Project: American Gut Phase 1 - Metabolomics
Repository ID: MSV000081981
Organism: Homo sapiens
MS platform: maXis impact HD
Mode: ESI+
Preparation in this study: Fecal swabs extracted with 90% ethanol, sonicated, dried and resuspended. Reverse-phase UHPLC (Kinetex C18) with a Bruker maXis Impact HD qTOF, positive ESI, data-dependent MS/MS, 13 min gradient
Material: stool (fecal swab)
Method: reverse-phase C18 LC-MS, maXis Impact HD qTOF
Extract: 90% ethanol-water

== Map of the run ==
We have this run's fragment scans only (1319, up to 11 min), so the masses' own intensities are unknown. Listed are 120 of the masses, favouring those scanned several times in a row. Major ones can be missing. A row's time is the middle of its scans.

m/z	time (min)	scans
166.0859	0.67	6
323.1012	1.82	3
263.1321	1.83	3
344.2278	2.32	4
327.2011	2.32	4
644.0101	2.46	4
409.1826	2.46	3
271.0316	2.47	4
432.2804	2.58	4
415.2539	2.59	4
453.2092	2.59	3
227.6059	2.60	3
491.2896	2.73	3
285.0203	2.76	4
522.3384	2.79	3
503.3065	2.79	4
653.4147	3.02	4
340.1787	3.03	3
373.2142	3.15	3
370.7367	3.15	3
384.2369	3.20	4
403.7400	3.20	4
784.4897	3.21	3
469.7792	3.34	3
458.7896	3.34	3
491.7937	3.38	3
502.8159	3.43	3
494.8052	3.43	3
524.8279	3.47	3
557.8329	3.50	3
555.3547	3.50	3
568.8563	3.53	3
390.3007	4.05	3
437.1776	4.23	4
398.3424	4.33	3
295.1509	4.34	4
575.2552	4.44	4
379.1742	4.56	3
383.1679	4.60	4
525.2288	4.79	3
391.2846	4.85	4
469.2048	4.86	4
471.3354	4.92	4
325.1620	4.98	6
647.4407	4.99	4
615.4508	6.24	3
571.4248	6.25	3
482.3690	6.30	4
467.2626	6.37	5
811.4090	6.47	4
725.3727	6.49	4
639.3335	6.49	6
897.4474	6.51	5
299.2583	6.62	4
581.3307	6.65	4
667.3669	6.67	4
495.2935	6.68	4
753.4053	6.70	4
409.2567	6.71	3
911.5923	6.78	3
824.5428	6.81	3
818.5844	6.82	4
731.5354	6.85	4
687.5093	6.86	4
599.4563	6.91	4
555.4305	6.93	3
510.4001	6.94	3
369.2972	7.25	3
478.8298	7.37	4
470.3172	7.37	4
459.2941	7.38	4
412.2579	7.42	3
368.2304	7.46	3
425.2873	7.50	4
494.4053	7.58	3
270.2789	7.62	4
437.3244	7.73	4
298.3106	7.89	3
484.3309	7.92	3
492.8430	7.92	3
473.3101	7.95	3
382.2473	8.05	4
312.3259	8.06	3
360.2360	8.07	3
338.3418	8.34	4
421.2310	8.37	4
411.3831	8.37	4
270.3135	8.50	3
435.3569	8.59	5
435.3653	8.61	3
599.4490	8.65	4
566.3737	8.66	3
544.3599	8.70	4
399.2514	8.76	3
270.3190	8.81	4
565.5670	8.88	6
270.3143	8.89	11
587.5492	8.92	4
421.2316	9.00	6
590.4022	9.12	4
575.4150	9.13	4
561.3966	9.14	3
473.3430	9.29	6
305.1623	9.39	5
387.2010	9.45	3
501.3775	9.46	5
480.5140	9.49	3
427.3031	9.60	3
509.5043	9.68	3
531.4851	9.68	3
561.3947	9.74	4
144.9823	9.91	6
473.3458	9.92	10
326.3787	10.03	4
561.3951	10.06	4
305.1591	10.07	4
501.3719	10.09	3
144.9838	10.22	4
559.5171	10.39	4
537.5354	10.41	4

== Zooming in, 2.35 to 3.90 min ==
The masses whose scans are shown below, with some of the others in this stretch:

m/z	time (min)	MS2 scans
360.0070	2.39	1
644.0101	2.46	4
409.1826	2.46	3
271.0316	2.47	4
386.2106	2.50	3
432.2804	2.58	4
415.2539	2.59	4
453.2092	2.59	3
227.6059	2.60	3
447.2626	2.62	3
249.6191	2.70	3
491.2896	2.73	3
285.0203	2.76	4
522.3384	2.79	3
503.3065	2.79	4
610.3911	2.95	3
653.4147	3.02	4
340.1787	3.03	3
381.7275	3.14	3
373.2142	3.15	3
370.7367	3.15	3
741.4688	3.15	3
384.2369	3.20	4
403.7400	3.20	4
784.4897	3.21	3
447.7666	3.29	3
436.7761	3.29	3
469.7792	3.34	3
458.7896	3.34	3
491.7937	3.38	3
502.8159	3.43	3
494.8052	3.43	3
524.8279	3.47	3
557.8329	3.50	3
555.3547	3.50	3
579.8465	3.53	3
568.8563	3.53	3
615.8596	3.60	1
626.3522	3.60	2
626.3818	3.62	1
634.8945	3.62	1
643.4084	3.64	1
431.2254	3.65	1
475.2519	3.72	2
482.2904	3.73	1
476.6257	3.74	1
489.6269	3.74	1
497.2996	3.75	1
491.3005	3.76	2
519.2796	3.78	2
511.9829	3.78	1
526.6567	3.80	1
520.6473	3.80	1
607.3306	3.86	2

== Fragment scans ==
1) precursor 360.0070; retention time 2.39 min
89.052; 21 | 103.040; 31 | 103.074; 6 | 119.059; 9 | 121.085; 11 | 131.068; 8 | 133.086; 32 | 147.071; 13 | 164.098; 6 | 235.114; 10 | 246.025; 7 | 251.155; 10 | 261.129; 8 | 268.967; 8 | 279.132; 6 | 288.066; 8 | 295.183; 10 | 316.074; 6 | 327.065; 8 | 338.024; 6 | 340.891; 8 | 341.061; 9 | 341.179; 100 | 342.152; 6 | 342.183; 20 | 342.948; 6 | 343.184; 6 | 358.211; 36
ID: Low-mass fragments fit 133.086 C6H13O3+, 121.085 C5H13O3+, 119.059 C7H7N2+, 103.040 C4H7O3+. Commonly read as 133.086 (polyethylene glycol unit), though other structures fit.

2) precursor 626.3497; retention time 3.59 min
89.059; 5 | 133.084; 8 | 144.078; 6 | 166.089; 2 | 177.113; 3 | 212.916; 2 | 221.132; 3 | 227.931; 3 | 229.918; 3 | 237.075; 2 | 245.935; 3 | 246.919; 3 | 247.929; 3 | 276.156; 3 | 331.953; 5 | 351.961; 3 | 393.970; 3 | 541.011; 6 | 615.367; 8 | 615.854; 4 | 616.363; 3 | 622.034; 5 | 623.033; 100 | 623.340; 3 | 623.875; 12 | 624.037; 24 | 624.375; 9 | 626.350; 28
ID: Tentative composition C30H53NNaO11+. Another ion of the same compound would help confirm this. Some main peaks are unassigned, so the spectrum may be mixed.

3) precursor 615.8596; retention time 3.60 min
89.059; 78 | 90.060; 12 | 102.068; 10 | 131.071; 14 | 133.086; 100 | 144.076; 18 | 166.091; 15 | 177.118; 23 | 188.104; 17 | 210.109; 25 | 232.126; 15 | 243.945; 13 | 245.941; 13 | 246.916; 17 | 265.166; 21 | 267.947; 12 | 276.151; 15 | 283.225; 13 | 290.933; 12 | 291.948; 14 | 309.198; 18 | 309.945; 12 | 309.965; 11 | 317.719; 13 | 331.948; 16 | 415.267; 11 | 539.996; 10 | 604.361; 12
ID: Low-mass fragments fit 144.076 C5H10N3O2+, 131.071 C6H11O3+, 89.059 C4H9O2+. Commonly read as 89.059 (polyethylene glycol unit), though other structures fit.

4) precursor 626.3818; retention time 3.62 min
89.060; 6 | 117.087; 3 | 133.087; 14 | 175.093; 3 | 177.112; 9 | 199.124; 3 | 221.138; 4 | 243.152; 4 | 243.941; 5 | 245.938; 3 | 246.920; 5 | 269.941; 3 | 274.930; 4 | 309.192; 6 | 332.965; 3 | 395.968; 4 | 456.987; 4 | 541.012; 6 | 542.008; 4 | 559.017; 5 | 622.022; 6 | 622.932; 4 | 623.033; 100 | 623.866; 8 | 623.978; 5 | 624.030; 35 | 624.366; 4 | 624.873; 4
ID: Low-mass fragments fit 133.087 C6H13O3+, 89.060 C4H9O2+.

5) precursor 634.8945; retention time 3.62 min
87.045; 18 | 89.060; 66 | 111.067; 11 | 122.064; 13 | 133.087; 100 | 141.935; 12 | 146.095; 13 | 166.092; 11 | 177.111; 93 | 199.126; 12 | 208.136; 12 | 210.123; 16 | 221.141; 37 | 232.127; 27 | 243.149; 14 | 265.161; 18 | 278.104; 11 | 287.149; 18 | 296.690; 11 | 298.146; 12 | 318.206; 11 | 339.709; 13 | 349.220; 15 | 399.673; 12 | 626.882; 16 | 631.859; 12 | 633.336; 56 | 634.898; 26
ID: Low-mass fragments fit 133.087 C6H13O3+, 89.060 C4H9O2+. Commonly read as 133.087 (polyethylene glycol unit), 89.060 (polyethylene glycol unit), though other structures fit.

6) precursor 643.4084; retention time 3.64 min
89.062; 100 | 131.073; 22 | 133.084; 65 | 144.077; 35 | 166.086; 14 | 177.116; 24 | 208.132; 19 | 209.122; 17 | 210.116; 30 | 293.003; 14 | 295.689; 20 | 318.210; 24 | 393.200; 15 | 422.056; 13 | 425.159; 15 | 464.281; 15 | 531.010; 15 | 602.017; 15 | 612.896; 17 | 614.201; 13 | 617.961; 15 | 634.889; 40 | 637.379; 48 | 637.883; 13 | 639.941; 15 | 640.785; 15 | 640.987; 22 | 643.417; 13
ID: Tentative composition C34H59O11+. This scan alone may not settle the call. Some main peaks are unassigned, so the spectrum may be mixed.

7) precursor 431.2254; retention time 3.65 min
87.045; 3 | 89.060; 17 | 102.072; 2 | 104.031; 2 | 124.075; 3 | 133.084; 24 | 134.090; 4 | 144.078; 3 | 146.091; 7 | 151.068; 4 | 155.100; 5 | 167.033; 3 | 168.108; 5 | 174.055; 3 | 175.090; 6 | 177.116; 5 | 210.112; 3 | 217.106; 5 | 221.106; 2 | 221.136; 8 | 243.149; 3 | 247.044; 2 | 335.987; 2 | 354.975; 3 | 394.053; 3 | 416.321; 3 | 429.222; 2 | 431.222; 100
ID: Tentative composition C19H36NaO9+. Another ion of the same compound would help confirm this.

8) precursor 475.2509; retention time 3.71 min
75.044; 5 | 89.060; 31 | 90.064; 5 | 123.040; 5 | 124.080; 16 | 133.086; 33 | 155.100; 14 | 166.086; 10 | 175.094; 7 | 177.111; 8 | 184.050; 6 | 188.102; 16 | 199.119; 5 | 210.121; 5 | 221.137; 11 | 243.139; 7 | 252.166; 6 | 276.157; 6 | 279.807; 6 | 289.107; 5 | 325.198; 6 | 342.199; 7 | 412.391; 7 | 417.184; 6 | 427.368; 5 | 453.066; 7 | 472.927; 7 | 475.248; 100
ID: Tentative composition C21H40NaO10+. Another ion of the same compound would help confirm this.

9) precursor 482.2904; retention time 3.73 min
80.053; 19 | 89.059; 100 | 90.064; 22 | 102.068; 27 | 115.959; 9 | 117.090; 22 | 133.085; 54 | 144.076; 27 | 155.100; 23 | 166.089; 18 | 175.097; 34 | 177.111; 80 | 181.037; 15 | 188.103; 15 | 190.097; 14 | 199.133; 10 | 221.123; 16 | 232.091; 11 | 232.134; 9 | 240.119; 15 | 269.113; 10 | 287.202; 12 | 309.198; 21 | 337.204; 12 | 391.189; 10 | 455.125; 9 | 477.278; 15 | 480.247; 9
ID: Low-mass fragments fit 144.076 C5H10N3O2+, 89.059 C4H9O2+. Commonly read as 89.059 (polyethylene glycol unit), though other structures fit.

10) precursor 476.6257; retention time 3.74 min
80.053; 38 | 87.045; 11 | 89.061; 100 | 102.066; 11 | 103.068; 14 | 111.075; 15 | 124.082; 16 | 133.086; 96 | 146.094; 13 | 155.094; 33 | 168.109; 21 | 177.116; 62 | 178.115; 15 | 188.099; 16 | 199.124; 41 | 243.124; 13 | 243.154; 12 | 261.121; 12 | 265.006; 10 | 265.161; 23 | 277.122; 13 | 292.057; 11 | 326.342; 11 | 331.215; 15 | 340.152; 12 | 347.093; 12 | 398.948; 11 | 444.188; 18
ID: Low-mass fragments fit 133.086 C6H13O3+, 89.061 C4H9O2+. Commonly read as 133.086 (polyethylene glycol unit), 89.061 (polyethylene glycol unit), though other structures fit.

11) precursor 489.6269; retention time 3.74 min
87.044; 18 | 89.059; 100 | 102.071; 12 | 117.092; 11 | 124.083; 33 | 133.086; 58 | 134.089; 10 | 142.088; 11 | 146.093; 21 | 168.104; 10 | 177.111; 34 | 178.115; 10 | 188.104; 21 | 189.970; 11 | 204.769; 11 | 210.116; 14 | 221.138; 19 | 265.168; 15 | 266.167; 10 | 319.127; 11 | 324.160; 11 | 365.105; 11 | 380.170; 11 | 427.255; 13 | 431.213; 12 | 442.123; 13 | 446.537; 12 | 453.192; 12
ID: Low-mass fragments fit 133.086 C6H13O3+, 89.059 C4H9O2+, 87.044 C4H7O2+. Commonly read as 133.086 (polyethylene glycol unit), 89.059 (polyethylene glycol unit), though other structures fit.

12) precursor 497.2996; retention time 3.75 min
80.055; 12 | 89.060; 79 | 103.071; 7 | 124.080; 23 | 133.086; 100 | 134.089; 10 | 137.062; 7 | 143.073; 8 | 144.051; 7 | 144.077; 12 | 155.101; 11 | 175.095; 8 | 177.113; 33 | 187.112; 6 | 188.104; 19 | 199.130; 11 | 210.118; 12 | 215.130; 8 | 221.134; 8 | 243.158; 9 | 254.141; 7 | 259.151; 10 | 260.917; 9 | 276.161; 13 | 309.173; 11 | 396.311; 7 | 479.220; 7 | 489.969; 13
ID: Low-mass fragments fit 133.086 C6H13O3+, 89.060 C4H9O2+. Commonly read as 133.086 (polyethylene glycol unit), 89.060 (polyethylene glycol unit), though other structures fit.

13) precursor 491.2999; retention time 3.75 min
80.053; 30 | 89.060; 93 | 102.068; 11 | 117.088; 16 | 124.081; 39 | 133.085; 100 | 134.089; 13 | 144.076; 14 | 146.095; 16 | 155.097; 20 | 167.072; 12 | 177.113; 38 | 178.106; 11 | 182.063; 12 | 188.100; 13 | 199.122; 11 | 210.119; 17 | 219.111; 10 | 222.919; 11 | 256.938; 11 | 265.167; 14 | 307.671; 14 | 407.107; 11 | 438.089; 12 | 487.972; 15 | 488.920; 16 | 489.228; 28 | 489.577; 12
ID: Tentative composition C28H43O7+. Some main peaks are unassigned, so the spectrum may be mixed.

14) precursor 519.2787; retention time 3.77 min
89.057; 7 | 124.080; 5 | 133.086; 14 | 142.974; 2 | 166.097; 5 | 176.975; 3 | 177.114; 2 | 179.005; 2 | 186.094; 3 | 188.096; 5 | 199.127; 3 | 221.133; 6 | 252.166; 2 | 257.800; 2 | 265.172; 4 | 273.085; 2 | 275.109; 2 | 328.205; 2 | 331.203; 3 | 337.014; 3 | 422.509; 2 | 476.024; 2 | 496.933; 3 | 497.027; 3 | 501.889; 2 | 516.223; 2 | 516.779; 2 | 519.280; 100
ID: Tentative composition C25H43O11+. This scan alone may not settle the call.

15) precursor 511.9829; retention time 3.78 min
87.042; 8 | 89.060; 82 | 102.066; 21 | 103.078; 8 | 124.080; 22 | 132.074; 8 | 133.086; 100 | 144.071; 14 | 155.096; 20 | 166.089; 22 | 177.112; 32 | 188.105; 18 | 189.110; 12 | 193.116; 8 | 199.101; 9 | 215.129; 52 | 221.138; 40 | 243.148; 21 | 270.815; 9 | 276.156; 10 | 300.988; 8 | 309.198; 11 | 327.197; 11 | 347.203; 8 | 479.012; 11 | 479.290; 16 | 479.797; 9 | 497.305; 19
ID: Low-mass fragments fit 89.060 C4H9O2+. Commonly read as 89.060 (polyethylene glycol unit), though other structures fit.

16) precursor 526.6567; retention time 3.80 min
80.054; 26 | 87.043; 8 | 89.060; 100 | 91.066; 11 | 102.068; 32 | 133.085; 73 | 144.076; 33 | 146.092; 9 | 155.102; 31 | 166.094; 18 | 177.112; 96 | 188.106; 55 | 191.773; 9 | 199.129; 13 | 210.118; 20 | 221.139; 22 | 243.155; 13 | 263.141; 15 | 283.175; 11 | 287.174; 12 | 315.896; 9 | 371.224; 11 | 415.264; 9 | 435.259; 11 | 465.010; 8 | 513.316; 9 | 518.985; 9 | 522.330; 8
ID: Low-mass fragments fit 144.076 C5H10N3O2+, 89.060 C4H9O2+, 87.043 C4H7O2+. Commonly read as 89.060 (polyethylene glycol unit), though other structures fit.

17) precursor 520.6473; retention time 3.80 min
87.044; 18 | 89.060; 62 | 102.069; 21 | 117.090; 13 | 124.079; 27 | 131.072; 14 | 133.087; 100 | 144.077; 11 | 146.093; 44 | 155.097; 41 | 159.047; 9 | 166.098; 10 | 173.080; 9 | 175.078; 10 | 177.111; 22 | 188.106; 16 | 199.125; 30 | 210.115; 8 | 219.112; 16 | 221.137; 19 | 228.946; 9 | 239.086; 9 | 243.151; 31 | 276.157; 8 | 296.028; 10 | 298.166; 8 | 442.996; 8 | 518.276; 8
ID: Low-mass fragments fit 89.060 C4H9O2+, 87.044 C4H7O2+. Commonly read as 89.060 (polyethylene glycol unit), though other structures fit.

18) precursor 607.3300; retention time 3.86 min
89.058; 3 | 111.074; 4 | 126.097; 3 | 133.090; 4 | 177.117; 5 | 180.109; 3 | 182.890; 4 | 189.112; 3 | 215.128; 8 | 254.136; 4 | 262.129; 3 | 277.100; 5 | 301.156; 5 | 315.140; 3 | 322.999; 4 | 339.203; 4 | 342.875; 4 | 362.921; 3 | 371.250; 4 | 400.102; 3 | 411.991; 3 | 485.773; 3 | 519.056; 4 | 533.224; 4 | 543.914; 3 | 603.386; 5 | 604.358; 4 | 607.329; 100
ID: Tentative composition C29H51O13+. This scan alone may not settle the call.

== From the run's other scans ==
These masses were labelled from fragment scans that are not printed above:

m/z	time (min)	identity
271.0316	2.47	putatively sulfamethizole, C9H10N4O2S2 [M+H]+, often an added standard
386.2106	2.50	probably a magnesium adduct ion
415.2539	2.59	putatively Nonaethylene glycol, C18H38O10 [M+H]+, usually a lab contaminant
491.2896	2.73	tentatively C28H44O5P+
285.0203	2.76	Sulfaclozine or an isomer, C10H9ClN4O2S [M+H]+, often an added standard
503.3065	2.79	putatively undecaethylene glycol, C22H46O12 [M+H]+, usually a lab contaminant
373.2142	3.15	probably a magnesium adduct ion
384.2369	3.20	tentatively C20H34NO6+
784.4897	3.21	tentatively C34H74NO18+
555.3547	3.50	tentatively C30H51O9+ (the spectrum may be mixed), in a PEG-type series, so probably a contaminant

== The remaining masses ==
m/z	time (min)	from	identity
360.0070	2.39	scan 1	no label
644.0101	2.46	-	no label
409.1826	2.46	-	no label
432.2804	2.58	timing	probably [M+NH4]+ of the molecule that gives 415.2539 (putatively Nonaethylene glycol), usually a lab contaminant
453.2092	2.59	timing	probably [M+K]+ of the molecule that gives 415.2539 (putatively Nonaethylene glycol), usually a lab contaminant
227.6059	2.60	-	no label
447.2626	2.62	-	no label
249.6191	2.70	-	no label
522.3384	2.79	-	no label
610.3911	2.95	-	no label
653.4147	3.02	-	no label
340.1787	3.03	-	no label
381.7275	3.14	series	likely a PEG-type polymer or detergent, in a series with steps of C2H4O
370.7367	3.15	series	likely a PEG-type polymer or detergent, in a series with steps of C2H4O
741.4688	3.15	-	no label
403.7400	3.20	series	likely a PEG-type polymer or detergent, in a series with steps of C2H4O
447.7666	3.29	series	likely a PEG-type polymer or detergent, in a series with steps of C2H4O
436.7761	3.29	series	likely a PEG-type polymer or detergent, in a series with steps of C2H4O
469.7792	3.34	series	likely a PEG-type polymer or detergent, in a series with steps of C2H4O
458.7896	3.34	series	likely a PEG-type polymer or detergent, in a series with steps of C2H4O
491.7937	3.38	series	likely a PEG-type polymer or detergent, in a series with steps of C2H4O
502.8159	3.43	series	likely a PEG-type polymer or detergent, in a series with steps of C2H4O
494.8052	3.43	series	likely a PEG-type polymer or detergent, in a series with steps of C2H4O
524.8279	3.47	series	likely a PEG-type polymer or detergent, in a series with steps of C2H4O
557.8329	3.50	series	likely a PEG-type polymer or detergent, in a series with steps of C2H4O
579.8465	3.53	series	likely a PEG-type polymer or detergent, in a series with steps of C2H4O
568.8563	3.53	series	likely a PEG-type polymer or detergent, in a series with steps of C2H4O
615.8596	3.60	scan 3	no label
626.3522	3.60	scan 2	tentatively C30H53NNaO11+ (the spectrum may be mixed)
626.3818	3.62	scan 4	no label
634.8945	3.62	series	likely a PEG-type polymer or detergent, in a series with steps of C2H4O
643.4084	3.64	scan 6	tentatively C34H59O11+ (the spectrum may be mixed), in a PEG-type series, so probably a contaminant
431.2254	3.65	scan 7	tentatively C19H36NaO9+
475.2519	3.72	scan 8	tentatively C21H40NaO10+
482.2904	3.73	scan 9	no label
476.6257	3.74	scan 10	no label
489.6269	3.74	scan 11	no label
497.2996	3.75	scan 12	no label
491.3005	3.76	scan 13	tentatively C28H43O7+ (the spectrum may be mixed)
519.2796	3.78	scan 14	tentatively C25H43O11+
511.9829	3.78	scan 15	no label
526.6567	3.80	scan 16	no label
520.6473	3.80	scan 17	no label
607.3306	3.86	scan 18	tentatively C29H51O13+

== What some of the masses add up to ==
- At 2.59 min, 3 masses probably come from one molecule, putatively Nonaethylene glycol (C18H38O10), usually a lab contaminant: 415.2539 [M+H]+, 432.2804 [M+NH4]+ and 453.2092 [M+K]+.